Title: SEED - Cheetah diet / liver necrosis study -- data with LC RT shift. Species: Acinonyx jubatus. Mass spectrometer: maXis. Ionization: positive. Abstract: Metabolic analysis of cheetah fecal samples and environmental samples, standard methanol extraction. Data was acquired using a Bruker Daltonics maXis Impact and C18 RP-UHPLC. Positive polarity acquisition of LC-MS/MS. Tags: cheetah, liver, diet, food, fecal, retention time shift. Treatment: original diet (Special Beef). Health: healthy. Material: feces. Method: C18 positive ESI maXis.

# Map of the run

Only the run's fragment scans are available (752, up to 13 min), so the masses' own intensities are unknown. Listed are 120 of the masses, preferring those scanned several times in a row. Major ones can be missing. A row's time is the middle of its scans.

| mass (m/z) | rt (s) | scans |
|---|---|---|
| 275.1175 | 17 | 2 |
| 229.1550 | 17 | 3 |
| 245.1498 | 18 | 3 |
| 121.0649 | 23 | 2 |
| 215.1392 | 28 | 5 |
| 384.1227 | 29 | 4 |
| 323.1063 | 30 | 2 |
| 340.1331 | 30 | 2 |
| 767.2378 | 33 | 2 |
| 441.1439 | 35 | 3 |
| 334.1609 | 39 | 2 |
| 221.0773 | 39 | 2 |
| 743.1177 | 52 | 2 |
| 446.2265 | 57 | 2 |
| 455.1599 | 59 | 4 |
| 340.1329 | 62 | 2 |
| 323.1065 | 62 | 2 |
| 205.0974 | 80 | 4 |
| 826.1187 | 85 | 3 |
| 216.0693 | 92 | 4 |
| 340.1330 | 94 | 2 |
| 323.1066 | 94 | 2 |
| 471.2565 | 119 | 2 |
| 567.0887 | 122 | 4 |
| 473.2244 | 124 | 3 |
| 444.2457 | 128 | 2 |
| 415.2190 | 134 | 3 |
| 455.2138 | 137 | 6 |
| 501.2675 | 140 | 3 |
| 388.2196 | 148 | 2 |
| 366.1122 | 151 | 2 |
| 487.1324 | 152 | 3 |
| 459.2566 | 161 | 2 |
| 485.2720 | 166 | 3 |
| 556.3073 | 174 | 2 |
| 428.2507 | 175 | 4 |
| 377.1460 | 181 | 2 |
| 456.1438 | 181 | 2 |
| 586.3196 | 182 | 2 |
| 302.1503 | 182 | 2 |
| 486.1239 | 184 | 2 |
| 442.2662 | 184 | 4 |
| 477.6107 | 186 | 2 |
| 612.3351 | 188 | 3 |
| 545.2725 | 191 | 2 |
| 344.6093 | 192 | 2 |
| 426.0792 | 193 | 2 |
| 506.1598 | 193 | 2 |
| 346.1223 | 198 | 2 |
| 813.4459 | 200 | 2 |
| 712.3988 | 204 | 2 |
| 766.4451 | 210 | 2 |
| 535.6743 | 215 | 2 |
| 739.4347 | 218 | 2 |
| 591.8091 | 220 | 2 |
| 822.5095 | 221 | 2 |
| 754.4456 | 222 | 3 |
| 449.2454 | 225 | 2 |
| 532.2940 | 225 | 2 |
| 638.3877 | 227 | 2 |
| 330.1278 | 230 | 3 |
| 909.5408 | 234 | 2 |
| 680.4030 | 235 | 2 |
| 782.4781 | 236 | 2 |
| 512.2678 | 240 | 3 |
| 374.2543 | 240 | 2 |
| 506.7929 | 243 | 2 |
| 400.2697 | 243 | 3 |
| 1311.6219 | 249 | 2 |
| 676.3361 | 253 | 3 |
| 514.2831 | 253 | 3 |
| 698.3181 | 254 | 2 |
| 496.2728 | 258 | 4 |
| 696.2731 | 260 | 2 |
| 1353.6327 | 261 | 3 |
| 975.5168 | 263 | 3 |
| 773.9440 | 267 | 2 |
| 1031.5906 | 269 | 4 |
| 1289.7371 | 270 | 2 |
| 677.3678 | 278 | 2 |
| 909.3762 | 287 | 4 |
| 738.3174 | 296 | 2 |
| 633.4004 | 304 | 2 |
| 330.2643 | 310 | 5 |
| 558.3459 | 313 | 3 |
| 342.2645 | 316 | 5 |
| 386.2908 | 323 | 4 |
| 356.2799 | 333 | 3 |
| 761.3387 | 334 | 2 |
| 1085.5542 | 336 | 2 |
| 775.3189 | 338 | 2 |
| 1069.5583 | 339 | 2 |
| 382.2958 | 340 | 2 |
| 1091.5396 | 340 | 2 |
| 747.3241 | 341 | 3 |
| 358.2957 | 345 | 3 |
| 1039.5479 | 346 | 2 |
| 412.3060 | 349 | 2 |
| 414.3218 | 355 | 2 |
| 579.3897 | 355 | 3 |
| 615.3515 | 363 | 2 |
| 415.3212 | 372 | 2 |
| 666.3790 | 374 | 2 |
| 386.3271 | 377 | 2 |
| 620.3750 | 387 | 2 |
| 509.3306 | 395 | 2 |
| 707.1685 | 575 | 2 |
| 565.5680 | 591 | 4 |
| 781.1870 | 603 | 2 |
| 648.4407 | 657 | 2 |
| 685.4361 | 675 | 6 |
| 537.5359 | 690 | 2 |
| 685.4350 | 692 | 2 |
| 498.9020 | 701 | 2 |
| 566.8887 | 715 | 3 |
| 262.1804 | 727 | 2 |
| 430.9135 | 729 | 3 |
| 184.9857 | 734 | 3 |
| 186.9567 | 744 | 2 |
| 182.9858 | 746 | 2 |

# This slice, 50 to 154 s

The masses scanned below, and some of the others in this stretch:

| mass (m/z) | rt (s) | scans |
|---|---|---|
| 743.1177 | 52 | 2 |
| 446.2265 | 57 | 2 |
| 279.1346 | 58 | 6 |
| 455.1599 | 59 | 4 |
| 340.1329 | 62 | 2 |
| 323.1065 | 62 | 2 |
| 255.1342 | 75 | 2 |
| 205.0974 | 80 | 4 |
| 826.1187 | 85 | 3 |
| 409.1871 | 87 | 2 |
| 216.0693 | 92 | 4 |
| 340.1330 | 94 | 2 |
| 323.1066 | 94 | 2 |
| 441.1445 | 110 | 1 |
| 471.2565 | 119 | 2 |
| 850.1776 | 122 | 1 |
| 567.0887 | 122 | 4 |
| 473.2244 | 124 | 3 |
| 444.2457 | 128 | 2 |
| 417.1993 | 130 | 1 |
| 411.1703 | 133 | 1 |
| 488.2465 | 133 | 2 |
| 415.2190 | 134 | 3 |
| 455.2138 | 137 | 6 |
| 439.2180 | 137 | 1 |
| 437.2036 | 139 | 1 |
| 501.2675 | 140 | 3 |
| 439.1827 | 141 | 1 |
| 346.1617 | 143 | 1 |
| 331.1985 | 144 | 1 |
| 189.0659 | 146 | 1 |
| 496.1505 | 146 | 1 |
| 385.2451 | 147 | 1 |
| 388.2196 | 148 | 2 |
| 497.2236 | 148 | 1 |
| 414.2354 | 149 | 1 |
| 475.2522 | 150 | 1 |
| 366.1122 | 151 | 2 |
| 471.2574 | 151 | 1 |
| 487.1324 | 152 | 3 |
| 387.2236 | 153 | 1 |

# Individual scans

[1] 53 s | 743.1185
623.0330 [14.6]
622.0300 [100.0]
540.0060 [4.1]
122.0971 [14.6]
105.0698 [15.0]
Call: Formula C22H24F2N8O19 ([M+H]+), rings plus double bonds: 14. No structure assigned.
Fragment ions:
- 105.0698 C8H9+

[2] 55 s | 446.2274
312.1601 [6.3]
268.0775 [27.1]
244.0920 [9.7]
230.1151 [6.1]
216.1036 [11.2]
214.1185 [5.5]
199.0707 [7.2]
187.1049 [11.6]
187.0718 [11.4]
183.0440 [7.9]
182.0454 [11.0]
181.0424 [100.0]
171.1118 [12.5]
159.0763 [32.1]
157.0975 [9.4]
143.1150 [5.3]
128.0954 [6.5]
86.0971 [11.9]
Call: By mass alone: 159.0763 C6H11N2O3+, 157.0975 C7H13N2O2+, 86.0971 C5H12N+.

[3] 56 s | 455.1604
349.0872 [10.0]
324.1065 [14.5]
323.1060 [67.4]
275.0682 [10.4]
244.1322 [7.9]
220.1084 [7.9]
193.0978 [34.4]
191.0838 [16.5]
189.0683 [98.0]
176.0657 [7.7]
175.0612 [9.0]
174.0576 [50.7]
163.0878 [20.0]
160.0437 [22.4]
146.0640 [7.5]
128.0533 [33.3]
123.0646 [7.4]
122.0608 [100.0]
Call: Likely formula C19H26N4O7S ([M+H]+, ion C19H27N4O7S+).
Fragment ions:
- 323.1060 C15H19N2O4S+
- 220.1084 C11H14N3O2+
- 193.0978 C10H13N2O2+
- 163.0878 C9H11N2O+
- 160.0437 C6H10NO2S+
- 146.0640 C6H12NOS+
- 128.0533 C6H10NS+
- 122.0608 C7H8NO+
Chance of each structure for C19H26N4O7S [M+H]+:
- 0.10 CC(N)C(=O)NC(C(=O)NC(C(=O)O)C1NC(C(=O)O)C(C)(C)S1)c1ccc(O)cc1 (in silico)
- 0.90 something else

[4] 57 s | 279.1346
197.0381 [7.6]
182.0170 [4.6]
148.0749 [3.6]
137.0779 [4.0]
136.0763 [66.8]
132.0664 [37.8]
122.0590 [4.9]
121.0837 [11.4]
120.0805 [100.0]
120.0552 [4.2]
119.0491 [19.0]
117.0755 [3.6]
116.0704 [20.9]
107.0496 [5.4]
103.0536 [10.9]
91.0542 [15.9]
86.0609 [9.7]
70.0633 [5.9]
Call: [M+H]+ of C14H18N2O4; probably tyrosyl-proline, NC(Cc1ccc(O)cc1)C(=O)N1CCCC1C(=O)O or a near isomer.
Fragment ions:
- 136.0763 C8H10NO+
- 132.0664 C5H10NO3+
- 120.0805 C8H10N+
- 119.0491 C8H7O+
- 116.0704 C5H10NO2+
- 107.0496 C7H7O+
- 103.0536 C8H7+
- 91.0542 C7H7+
- 86.0609 C4H8NO+
Chance of each structure for C14H18N2O4 [M+H]+:
- 0.33 tyrosyl-proline, NC(Cc1ccc(O)cc1)C(=O)N1CCCC1C(=O)O
- 0.04 NC(Cc1ccccc1)C(=O)N1CC(O)CC1C(=O)O
- 0.63 something else

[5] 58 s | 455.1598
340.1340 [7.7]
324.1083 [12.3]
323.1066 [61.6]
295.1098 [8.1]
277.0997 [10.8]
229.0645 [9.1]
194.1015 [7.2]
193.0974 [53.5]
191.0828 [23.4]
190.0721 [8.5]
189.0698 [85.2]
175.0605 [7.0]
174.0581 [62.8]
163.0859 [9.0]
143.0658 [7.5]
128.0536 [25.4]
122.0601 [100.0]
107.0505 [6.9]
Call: Likely formula C19H26N4O7S ([M+H]+, ion C19H27N4O7S+). Likely class: Carboxylic acids and derivatives.
Fragment ions:
- 340.1340 C15H22N3O4S+
- 323.1066 C15H19N2O4S+
- 193.0974 C10H13N2O2+
- 174.0581 C7H12NO2S+
- 163.0859 C9H11N2O+
- 128.0536 C6H10NS+
- 122.0601 C7H8NO+
Chance of each structure for C19H26N4O7S [M+H]+:
- 0.10 CC(N)C(=O)NC(C(=O)NC(C(=O)O)C1NC(C(=O)O)C(C)(C)S1)c1ccc(O)cc1 (in silico)
- 0.90 something else

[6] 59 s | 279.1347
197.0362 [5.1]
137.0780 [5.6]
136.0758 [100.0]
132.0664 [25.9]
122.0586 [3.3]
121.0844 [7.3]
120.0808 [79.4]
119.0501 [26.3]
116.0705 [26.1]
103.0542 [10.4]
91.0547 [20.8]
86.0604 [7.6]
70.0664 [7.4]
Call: [M+H]+ of C14H18N2O4; probably tyrosyl-proline, NC(Cc1ccc(O)cc1)C(=O)N1CCCC1C(=O)O or a near isomer. Likely class: Carboxylic acids and derivatives.
Fragment ions:
- 136.0758 C8H10NO+
- 132.0664 C5H10NO3+
- 120.0808 C8H10N+
- 119.0501 C8H7O+
- 116.0705 C5H10NO2+
- 103.0542 C8H7+
- 91.0547 C7H7+
- 86.0604 C4H8NO+
Chance of each structure for C14H18N2O4 [M+H]+:
- 0.33 tyrosyl-proline, NC(Cc1ccc(O)cc1)C(=O)N1CCCC1C(=O)O
- 0.04 NC(Cc1ccccc1)C(=O)N1CC(O)CC1C(=O)O
- 0.63 something else

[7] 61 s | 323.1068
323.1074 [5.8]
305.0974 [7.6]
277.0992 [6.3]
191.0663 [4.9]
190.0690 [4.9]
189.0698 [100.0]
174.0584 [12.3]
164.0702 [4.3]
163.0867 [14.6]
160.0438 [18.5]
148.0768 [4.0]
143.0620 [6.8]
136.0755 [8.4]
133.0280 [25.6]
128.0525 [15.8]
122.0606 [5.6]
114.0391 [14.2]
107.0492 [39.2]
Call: Likely formula C15H18N2O4S ([M+H]+, ion C15H19N2O4S+).
Fragment ions:
- 323.1074 precursor
- 190.0690 C11H12NS+
- 189.0698 C7H13N2O2S+
- 174.0584 C7H12NO2S+
- 164.0702 C9H10NO2+
- 163.0867 C9H11N2O+
- 160.0438 C6H10NO2S+
- 148.0768 C9H10NO+
- 136.0755 C8H10NO+
- 133.0280 C8H5O2+
- 128.0525 C6H10NS+
- 122.0606 C7H8NO+
- 107.0492 C7H7O+

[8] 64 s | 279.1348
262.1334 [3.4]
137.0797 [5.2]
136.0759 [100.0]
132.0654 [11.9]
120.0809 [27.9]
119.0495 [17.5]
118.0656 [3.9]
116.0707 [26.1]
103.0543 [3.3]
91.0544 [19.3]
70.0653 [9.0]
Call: C14H18N2O4, [M+H]+: tyrosyl-proline or an isomer (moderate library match). NC(Cc1ccc(O)cc1)C(=O)N1CCCC1C(=O)O.
Fragment ions:
- 136.0759 C8H10NO+
- 132.0654 C5H10NO3+
- 120.0809 C8H10N+
- 119.0495 C8H7O+
- 116.0707 C5H10NO2+
- 91.0544 C7H7+
- 70.0653 C4H8N+

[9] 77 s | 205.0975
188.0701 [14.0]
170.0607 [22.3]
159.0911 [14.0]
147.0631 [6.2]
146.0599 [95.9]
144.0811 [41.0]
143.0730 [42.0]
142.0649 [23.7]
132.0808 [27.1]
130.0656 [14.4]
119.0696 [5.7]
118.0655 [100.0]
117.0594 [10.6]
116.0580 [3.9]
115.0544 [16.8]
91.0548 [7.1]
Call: [M+H]+, C11H12N2O2, NC(Cc1c[nH]c2ccccc12)C(=O)O, Tryptophan [level 2].
Fragment ions:
- 188.0701 C11H10NO2+
- 170.0607 C11H8NO+
- 159.0911 C10H11N2+ tryptophan immonium
- 146.0599 C9H8NO+
- 144.0811 C10H10N+
- 143.0730 C10H9N+•
- 142.0649 C10H8N+
- 132.0808 C9H10N+
- 130.0656 C9H8N+ indolylmethyl (quinolinium)
- 118.0655 C8H8N+
- 115.0544 C9H7+
- 91.0548 C7H7+

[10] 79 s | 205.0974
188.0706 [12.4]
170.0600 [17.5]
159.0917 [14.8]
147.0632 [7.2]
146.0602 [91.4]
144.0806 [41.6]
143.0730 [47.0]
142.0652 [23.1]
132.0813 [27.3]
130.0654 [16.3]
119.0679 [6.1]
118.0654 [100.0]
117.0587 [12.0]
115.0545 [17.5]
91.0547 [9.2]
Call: [M+H]+ of Tryptophan (C11H12N2O2); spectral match. NC(Cc1c[nH]c2ccccc12)C(=O)O.
Fragment ions:
- 188.0706 C11H10NO2+
- 170.0600 C11H8NO+
- 159.0917 C10H11N2+ tryptophan immonium
- 146.0602 C9H8NO+
- 144.0806 C10H10N+
- 143.0730 C10H9N+•
- 142.0652 C10H8N+
- 132.0813 C9H10N+
- 130.0654 C9H8N+ indolylmethyl (quinolinium)
- 118.0654 C8H8N+
- 115.0545 C9H7+
- 91.0547 C7H7+

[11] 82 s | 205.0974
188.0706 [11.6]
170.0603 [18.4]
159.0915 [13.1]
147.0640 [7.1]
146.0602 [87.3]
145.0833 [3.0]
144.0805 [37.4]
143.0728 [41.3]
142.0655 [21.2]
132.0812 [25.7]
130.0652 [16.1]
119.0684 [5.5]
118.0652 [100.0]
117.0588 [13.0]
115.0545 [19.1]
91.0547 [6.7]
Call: Neutral formula C11H12N2O2 ([M+H]+); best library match Tryptophan, SMILES c1cccc2[nH]cc(CC(N)C(=O)O)c12. (Organoheterocyclic compounds > Indoles and derivatives).
Fragment ions:
- 188.0706 C11H10NO2+
- 170.0603 C11H8NO+
- 159.0915 C10H11N2+ tryptophan immonium
- 146.0602 C9H8NO+
- 144.0805 C10H10N+
- 143.0728 C10H9N+•
- 142.0655 C10H8N+
- 132.0812 C9H10N+
- 130.0652 C9H8N+ indolylmethyl (quinolinium)
- 118.0652 C8H8N+
- 115.0545 C9H7+
- 91.0547 C7H7+

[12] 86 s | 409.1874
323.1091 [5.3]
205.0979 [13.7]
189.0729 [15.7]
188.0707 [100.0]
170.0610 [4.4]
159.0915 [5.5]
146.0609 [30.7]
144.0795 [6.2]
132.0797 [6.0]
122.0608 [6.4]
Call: The ion is C22H25N4O4+. Likely class: Indoles and derivatives.
Fragment ions:
- 205.0979 C11H13N2O2+
- 188.0707 C11H10NO2+
- 170.0610 C11H8NO+
- 159.0915 C10H11N2+
- 146.0609 C9H8NO+
- 122.0608 C7H8NO+

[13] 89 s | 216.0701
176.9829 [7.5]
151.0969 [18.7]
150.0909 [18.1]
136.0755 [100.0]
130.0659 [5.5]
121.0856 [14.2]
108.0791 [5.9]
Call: Likely formula C9H13NO3S ([M+H]+, ion C9H14NO3S+). Likely class: Pyridines and derivatives.
Fragment ions:
- 150.0909 C9H12NO+
- 136.0755 C8H10NO+
- 130.0659 C9H8N+
Chance of each structure for C9H13NO3S [M+H]+:
- 0.13 (4-methoxy-3,5-dimethyl-2-pyridinyl)methanesulfinic acid, COc1c(C)cnc(CS(=O)O)c1C
- 0.87 something else

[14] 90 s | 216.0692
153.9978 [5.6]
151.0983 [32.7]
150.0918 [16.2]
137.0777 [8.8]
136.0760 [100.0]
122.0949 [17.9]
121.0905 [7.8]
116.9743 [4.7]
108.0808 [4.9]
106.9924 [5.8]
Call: Best ion formula, uncertain: C9H14NO3S+. The call may need more than this one scan.
Fragment ions:
- 150.0918 C9H12NO+
- 136.0760 C8H10NO+
- 108.0808 C7H10N+
Chance of each structure for C9H13NO3S [M+H]+:
- 0.10 (4-methoxy-3,5-dimethyl-2-pyridinyl)methanesulfinic acid, COc1c(C)cnc(CS(=O)O)c1C
- 0.90 something else

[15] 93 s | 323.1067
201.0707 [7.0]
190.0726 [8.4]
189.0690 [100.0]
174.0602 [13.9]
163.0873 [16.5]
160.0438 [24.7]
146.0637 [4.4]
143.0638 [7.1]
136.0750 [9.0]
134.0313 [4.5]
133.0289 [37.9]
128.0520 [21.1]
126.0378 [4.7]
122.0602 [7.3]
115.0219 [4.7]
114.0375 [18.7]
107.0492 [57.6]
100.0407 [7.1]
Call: Likely formula C15H18N2O4S ([M+H]+, ion C15H19N2O4S+).
Fragment ions:
- 189.0690 C7H13N2O2S+
- 163.0873 C9H11N2O+
- 160.0438 C6H10NO2S+
- 146.0637 C6H12NOS+
- 143.0638 C6H11N2S+
- 136.0750 C8H10NO+
- 133.0289 C8H5O2+
- 126.0378 C6H8NS+
- 122.0602 C7H8NO+
- 115.0219 C5H7OS+
- 114.0375 C5H8NS+
- 107.0492 C7H7O+

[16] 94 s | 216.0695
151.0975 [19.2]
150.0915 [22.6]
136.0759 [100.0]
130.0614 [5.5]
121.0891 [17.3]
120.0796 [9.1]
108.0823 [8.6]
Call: Likely formula C9H13NO3S ([M+H]+, ion C9H14NO3S+). Likely class: Pyridines and derivatives.
Fragment ions:
- 150.0915 C9H12NO+
- 136.0759 C8H10NO+
- 121.0891 C8H11N+•
Chance of each structure for C9H13NO3S [M+H]+:
- 0.13 (4-methoxy-3,5-dimethyl-2-pyridinyl)methanesulfinic acid, COc1c(C)cnc(CS(=O)O)c1C
- 0.87 something else

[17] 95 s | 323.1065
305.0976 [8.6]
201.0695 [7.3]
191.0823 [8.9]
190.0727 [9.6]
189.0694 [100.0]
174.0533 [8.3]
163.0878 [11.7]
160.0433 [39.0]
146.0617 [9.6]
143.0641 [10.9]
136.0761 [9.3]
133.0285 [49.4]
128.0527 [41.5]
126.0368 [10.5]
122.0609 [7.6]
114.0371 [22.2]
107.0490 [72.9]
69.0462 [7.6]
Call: Likely formula C15H18N2O4S ([M+H]+, ion C15H19N2O4S+).
Fragment ions:
- 201.0695 C8H13N2O2S+
- 191.0823 C10H11N2O2+
- 189.0694 C7H13N2O2S+
- 163.0878 C9H11N2O+
- 160.0433 C6H10NO2S+
- 143.0641 C6H11N2S+
- 136.0761 C8H10NO+
- 133.0285 C8H5O2+
- 128.0527 C6H10NS+
- 126.0368 C6H8NS+
- 122.0609 C7H8NO+
- 114.0371 C5H8NS+
- 107.0490 C7H7O+

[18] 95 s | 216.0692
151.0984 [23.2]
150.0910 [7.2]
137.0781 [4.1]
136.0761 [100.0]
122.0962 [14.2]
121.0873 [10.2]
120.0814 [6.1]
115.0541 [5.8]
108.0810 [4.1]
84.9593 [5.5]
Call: Likely formula C9H13NO3S ([M+H]+, ion C9H14NO3S+). Likely class: Pyridines and derivatives.
Fragment ions:
- 150.0910 C9H12NO+
- 136.0761 C8H10NO+
- 122.0962 C8H12N+
- 120.0814 C8H10N+
- 115.0541 C9H7+
- 108.0810 C7H10N+
Chance of each structure for C9H13NO3S [M+H]+:
- 0.13 (4-methoxy-3,5-dimethyl-2-pyridinyl)methanesulfinic acid, COc1c(C)cnc(CS(=O)O)c1C
- 0.87 something else

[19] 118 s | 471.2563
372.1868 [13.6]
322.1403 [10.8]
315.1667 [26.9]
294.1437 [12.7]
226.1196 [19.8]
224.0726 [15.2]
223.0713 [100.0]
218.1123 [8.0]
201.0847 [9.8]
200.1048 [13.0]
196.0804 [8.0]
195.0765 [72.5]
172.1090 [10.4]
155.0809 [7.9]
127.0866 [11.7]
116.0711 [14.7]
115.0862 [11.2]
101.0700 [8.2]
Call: Best ion formula, uncertain: C20H35N6O7+. The call may need more than this one scan.
Fragment ions:
- 322.1403 C15H20N3O5+
- 315.1667 C13H23N4O5+
- 226.1196 C10H16N3O3+
- 223.0713 C10H11N2O4+
- 195.0765 C9H11N2O3+
- 172.1090 C7H14N3O2+
- 155.0809 C7H11N2O2+
- 127.0866 C6H11N2O+
- 116.0711 C5H10NO2+
- 115.0862 C5H11N2O+

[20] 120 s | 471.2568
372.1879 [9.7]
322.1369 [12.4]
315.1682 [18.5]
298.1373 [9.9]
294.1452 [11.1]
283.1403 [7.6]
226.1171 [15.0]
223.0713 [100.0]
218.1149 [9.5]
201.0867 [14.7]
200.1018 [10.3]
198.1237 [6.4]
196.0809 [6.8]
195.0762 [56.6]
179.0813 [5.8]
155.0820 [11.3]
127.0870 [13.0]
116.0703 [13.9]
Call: Best ion formula, uncertain: C20H35N6O7+. The call may need more than this one scan.
Fragment ions:
- 372.1879 C15H26N5O6+
- 322.1369 C10H20N5O7+
- 315.1682 C15H25NO6+•
- 298.1373 C8H20N5O7+
- 294.1452 C14H20N3O4+
- 283.1403 C12H19N4O4+
- 223.0713 C10H11N2O4+
- 201.0867 C8H13N2O4+
- 200.1018 C6H12N6O2+•
- 198.1237 C9H16N3O2+
- 195.0762 C9H11N2O3+
- 179.0813 C9H11N2O2+
- 155.0820 C7H11N2O2+
- 127.0870 C6H11N2O+
- 116.0703 C5H10NO2+

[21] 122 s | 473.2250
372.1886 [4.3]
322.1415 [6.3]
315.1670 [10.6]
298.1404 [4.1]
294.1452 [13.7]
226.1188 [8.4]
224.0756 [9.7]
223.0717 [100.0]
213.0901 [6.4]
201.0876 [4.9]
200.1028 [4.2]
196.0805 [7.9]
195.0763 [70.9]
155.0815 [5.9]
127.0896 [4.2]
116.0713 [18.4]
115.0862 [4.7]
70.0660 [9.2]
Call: Tentative formulas, best first: C20H33N4O9+ 0.12. By mass alone: 155.0815 C7H11N2O2+, 116.0713 C5H10NO2+.

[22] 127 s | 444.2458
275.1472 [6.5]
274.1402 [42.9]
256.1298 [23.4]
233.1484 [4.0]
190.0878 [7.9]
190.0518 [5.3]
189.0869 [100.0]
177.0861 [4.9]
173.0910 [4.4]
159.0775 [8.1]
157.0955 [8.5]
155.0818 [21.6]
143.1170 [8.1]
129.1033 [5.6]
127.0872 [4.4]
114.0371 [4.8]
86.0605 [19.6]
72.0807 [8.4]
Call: Best ion formula, uncertain: C19H34N5O7+.
Fragment ions:
- 274.1402 C11H20N3O5+
- 256.1298 C11H18N3O4+
- 189.0869 C7H13N2O4+
- 159.0775 C6H11N2O3+
- 155.0818 C7H11N2O2+
- 129.1033 C6H13N2O+
- 127.0872 C6H11N2O+
- 86.0605 C4H8NO+
- 72.0807 C4H10N+

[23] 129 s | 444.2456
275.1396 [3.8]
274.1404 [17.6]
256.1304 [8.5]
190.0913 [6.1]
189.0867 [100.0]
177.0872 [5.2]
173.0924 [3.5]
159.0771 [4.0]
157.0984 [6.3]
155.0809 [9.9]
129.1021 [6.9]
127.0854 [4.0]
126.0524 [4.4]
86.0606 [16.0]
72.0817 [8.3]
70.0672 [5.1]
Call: Best ion formula, uncertain: C19H34N5O7+.
Fragment ions:
- 274.1404 C11H20N3O5+
- 256.1304 C11H18N3O4+
- 189.0867 C7H13N2O4+
- 177.0872 C6H13N2O4+
- 157.0984 C7H13N2O2+
- 155.0809 C7H11N2O2+
- 129.1021 C6H13N2O+
- 86.0606 C4H8NO+
- 72.0817 C4H10N+

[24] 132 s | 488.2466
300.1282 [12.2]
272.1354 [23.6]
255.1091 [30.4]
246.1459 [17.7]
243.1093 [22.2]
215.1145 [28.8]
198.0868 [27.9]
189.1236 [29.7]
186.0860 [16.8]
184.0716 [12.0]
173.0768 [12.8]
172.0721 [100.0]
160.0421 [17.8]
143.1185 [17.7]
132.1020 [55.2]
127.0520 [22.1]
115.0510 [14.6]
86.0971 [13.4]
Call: Likely formula C19H33N7O8 ([M+H]+, ion C19H34N7O8+). Likely class: Polypeptides.
Fragment ions:
- 255.1091 C10H15N4O4+
- 243.1093 C9H15N4O4+
- 215.1145 C8H15N4O3+
- 198.0868 C8H12N3O3+
- 189.1236 C8H17N2O3+
- 184.0716 C7H10N3O3+
- 172.0721 C6H10N3O3+
- 143.1185 C7H15N2O+
- 132.1020 C6H14NO2+
- 115.0510 C4H7N2O2+
- 86.0971 C5H12N+

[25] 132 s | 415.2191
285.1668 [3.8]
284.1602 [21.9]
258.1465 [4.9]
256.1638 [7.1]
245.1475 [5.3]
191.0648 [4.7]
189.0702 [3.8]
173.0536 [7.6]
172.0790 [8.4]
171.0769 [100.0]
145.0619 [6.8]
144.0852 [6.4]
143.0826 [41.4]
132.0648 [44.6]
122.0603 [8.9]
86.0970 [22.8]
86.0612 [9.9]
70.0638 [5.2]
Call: Likely formula C18H30N4O7 ([M+H]+, ion C18H31N4O7+). Likely class: Carboxylic acids and derivatives.
Fragment ions:
- 284.1602 C13H22N3O4+
- 171.0769 C7H11N2O3+
- 145.0619 C5H9N2O3+
- 143.0826 C6H11N2O2+
- 122.0603 C7H8NO+
- 86.0970 C5H12N+
Chance of each structure for C18H30N4O7 [M+H]+:
- 0.07 CC(C)CC(NC(=O)CNC(=O)C1CC(O)CN1)C(=O)N1CC(O)CC1C(=O)O (in silico)
- 0.03 CC(=O)NC(C)C(=O)NCC(=O)NC(CC(C)C)C(=O)N1CC(O)CC1C(=O)O (in silico)
- 0.90 something else

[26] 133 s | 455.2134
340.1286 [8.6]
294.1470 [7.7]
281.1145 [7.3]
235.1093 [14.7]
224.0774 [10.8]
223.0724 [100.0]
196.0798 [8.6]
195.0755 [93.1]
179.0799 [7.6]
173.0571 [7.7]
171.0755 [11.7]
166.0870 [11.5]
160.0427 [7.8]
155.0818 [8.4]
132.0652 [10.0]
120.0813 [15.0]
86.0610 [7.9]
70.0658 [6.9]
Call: Best ion formula, uncertain: C20H31N4O8+. The call may need more than this one scan.
Fragment ions:
- 340.1286 C18H18N3O4+
- 281.1145 C13H17N2O5+
- 223.0724 C10H11N2O4+
- 166.0870 C9H12NO2+
- 155.0818 C7H11N2O2+
- 132.0652 C5H10NO3+
- 120.0813 C8H10N+
- 86.0610 C4H8NO+
- 70.0658 C4H8N+

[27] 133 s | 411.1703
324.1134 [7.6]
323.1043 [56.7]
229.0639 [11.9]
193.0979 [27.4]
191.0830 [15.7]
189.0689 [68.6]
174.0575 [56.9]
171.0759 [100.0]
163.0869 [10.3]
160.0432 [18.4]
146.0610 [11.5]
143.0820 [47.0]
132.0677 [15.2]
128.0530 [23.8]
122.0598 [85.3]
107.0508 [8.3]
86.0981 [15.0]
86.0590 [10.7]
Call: By mass alone: 143.0820 C6H11N2O2+.

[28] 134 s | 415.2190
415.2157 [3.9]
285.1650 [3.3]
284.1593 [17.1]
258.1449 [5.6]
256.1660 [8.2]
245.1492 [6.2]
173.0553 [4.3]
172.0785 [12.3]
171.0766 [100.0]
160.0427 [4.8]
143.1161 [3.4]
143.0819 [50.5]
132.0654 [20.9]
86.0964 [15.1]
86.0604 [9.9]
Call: Likely formula C18H30N4O7 ([M+H]+, ion C18H31N4O7+). Likely class: Carboxylic acids and derivatives.
Fragment ions:
- 415.2157 precursor
- 258.1449 C11H20N3O4+
- 256.1660 C12H22N3O3+
- 245.1492 C11H21N2O4+
- 173.0553 C6H9N2O4+
- 171.0766 C7H11N2O3+
- 143.0819 C6H11N2O2+
- 132.0654 C5H10NO3+
- 86.0964 C5H12N+
- 86.0604 C4H8NO+
Chance of each structure for C18H30N4O7 [M+H]+:
- 0.07 CC(C)CC(NC(=O)CNC(=O)C1CC(O)CN1)C(=O)N1CC(O)CC1C(=O)O (in silico)
- 0.03 CC(=O)NC(C)C(=O)NCC(=O)NC(CC(C)C)C(=O)N1CC(O)CC1C(=O)O (in silico)
- 0.90 something else

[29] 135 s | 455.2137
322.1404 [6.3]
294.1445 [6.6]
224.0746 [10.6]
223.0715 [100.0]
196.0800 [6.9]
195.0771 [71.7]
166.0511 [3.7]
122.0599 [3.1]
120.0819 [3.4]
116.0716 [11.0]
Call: Best ion formula, uncertain: C20H31N4O8+. This ion alone may not settle the call.
Fragment ions:
- 322.1404 C15H20N3O5+
- 294.1445 C14H20N3O4+
- 223.0715 C10H11N2O4+
- 195.0771 C9H11N2O3+
- 116.0716 C5H10NO2+

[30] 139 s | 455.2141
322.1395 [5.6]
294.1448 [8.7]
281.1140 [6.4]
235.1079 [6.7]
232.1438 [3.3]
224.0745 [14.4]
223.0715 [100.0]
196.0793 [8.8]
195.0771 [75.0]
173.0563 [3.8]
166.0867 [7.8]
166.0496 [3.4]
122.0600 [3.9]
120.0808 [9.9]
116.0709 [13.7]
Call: Best ion formula, uncertain: C20H31N4O8+. This ion alone may not settle the call.
Fragment ions:
- 322.1395 C15H20N3O5+
- 294.1448 C14H20N3O4+
- 281.1140 C13H17N2O5+
- 235.1079 C12H15N2O3+
- 223.0715 C10H11N2O4+
- 195.0771 C9H11N2O3+
- 166.0867 C9H12NO2+
- 120.0808 C8H10N+
- 116.0709 C5H10NO2+

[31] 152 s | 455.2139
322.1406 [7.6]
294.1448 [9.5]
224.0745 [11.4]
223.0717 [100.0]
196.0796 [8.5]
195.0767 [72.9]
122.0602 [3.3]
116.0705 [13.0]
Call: Best ion formula, uncertain: C20H31N4O8+. This ion alone may not settle the call.
Fragment ions:
- 322.1406 C15H20N3O5+
- 294.1448 C14H20N3O4+
- 223.0717 C10H11N2O4+
- 195.0767 C9H11N2O3+
- 116.0705 C5H10NO2+

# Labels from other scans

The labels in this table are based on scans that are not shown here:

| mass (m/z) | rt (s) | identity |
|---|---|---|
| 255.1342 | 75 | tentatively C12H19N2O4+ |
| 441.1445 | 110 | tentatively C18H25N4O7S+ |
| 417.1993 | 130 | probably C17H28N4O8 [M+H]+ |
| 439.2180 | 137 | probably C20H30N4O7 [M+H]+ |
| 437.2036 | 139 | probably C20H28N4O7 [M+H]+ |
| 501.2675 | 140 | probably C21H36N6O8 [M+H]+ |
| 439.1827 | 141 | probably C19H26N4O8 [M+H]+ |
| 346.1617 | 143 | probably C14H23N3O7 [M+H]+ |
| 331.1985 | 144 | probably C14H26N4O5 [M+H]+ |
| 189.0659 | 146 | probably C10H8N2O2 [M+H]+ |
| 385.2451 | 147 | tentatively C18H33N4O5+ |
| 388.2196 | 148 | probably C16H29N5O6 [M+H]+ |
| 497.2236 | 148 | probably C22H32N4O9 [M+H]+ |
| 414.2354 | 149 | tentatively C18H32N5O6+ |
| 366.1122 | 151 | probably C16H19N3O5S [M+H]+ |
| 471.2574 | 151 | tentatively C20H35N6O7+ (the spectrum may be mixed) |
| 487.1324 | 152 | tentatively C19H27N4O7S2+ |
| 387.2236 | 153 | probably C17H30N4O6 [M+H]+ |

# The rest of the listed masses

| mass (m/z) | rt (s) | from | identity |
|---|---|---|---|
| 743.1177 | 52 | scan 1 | probably C22H24F2N8O19 [M+H]+ |
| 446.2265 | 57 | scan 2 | not assigned |
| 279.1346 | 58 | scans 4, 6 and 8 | likely tyrosyl-proline or an isomer, C14H18N2O4 [M+H]+ |
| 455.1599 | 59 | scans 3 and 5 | probably C19H26N4O7S [M+H]+ |
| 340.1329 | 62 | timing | probably [M+NH4]+ of the molecule that gives 323.1065 (C15H18N2O4S) |
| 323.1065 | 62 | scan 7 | probably C15H18N2O4S [M+H]+ |
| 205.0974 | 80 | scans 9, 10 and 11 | putatively Tryptophan, C11H12N2O2 [M+H]+ |
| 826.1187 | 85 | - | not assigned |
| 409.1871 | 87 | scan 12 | C22H25N4O4+ |
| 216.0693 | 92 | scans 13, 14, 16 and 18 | probably C9H13NO3S [M+H]+ |
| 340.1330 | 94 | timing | probably [M+NH4]+ of the molecule that gives 323.1066 (C15H18N2O4S) |
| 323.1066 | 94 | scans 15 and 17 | probably C15H18N2O4S [M+H]+ |
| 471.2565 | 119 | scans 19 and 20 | tentatively C20H35N6O7+ |
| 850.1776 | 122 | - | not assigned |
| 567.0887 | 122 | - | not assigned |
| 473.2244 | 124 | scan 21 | not assigned |
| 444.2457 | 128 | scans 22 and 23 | tentatively C19H34N5O7+ |
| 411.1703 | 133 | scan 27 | not assigned |
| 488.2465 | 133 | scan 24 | probably C19H33N7O8 [M+H]+ |
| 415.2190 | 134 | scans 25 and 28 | probably C18H30N4O7 [M+H]+ |
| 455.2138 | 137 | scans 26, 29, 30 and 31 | tentatively C20H31N4O8+ |
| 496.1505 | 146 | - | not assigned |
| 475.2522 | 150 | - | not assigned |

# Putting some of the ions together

- At 62 s, 2 masses probably come from one molecule, C15H18N2O4S: 323.1065 [M+H]+ and 340.1329 [M+NH4]+.
- At 94 s, 2 masses probably come from one molecule, C15H18N2O4S: 323.1066 [M+H]+ and 340.1330 [M+NH4]+.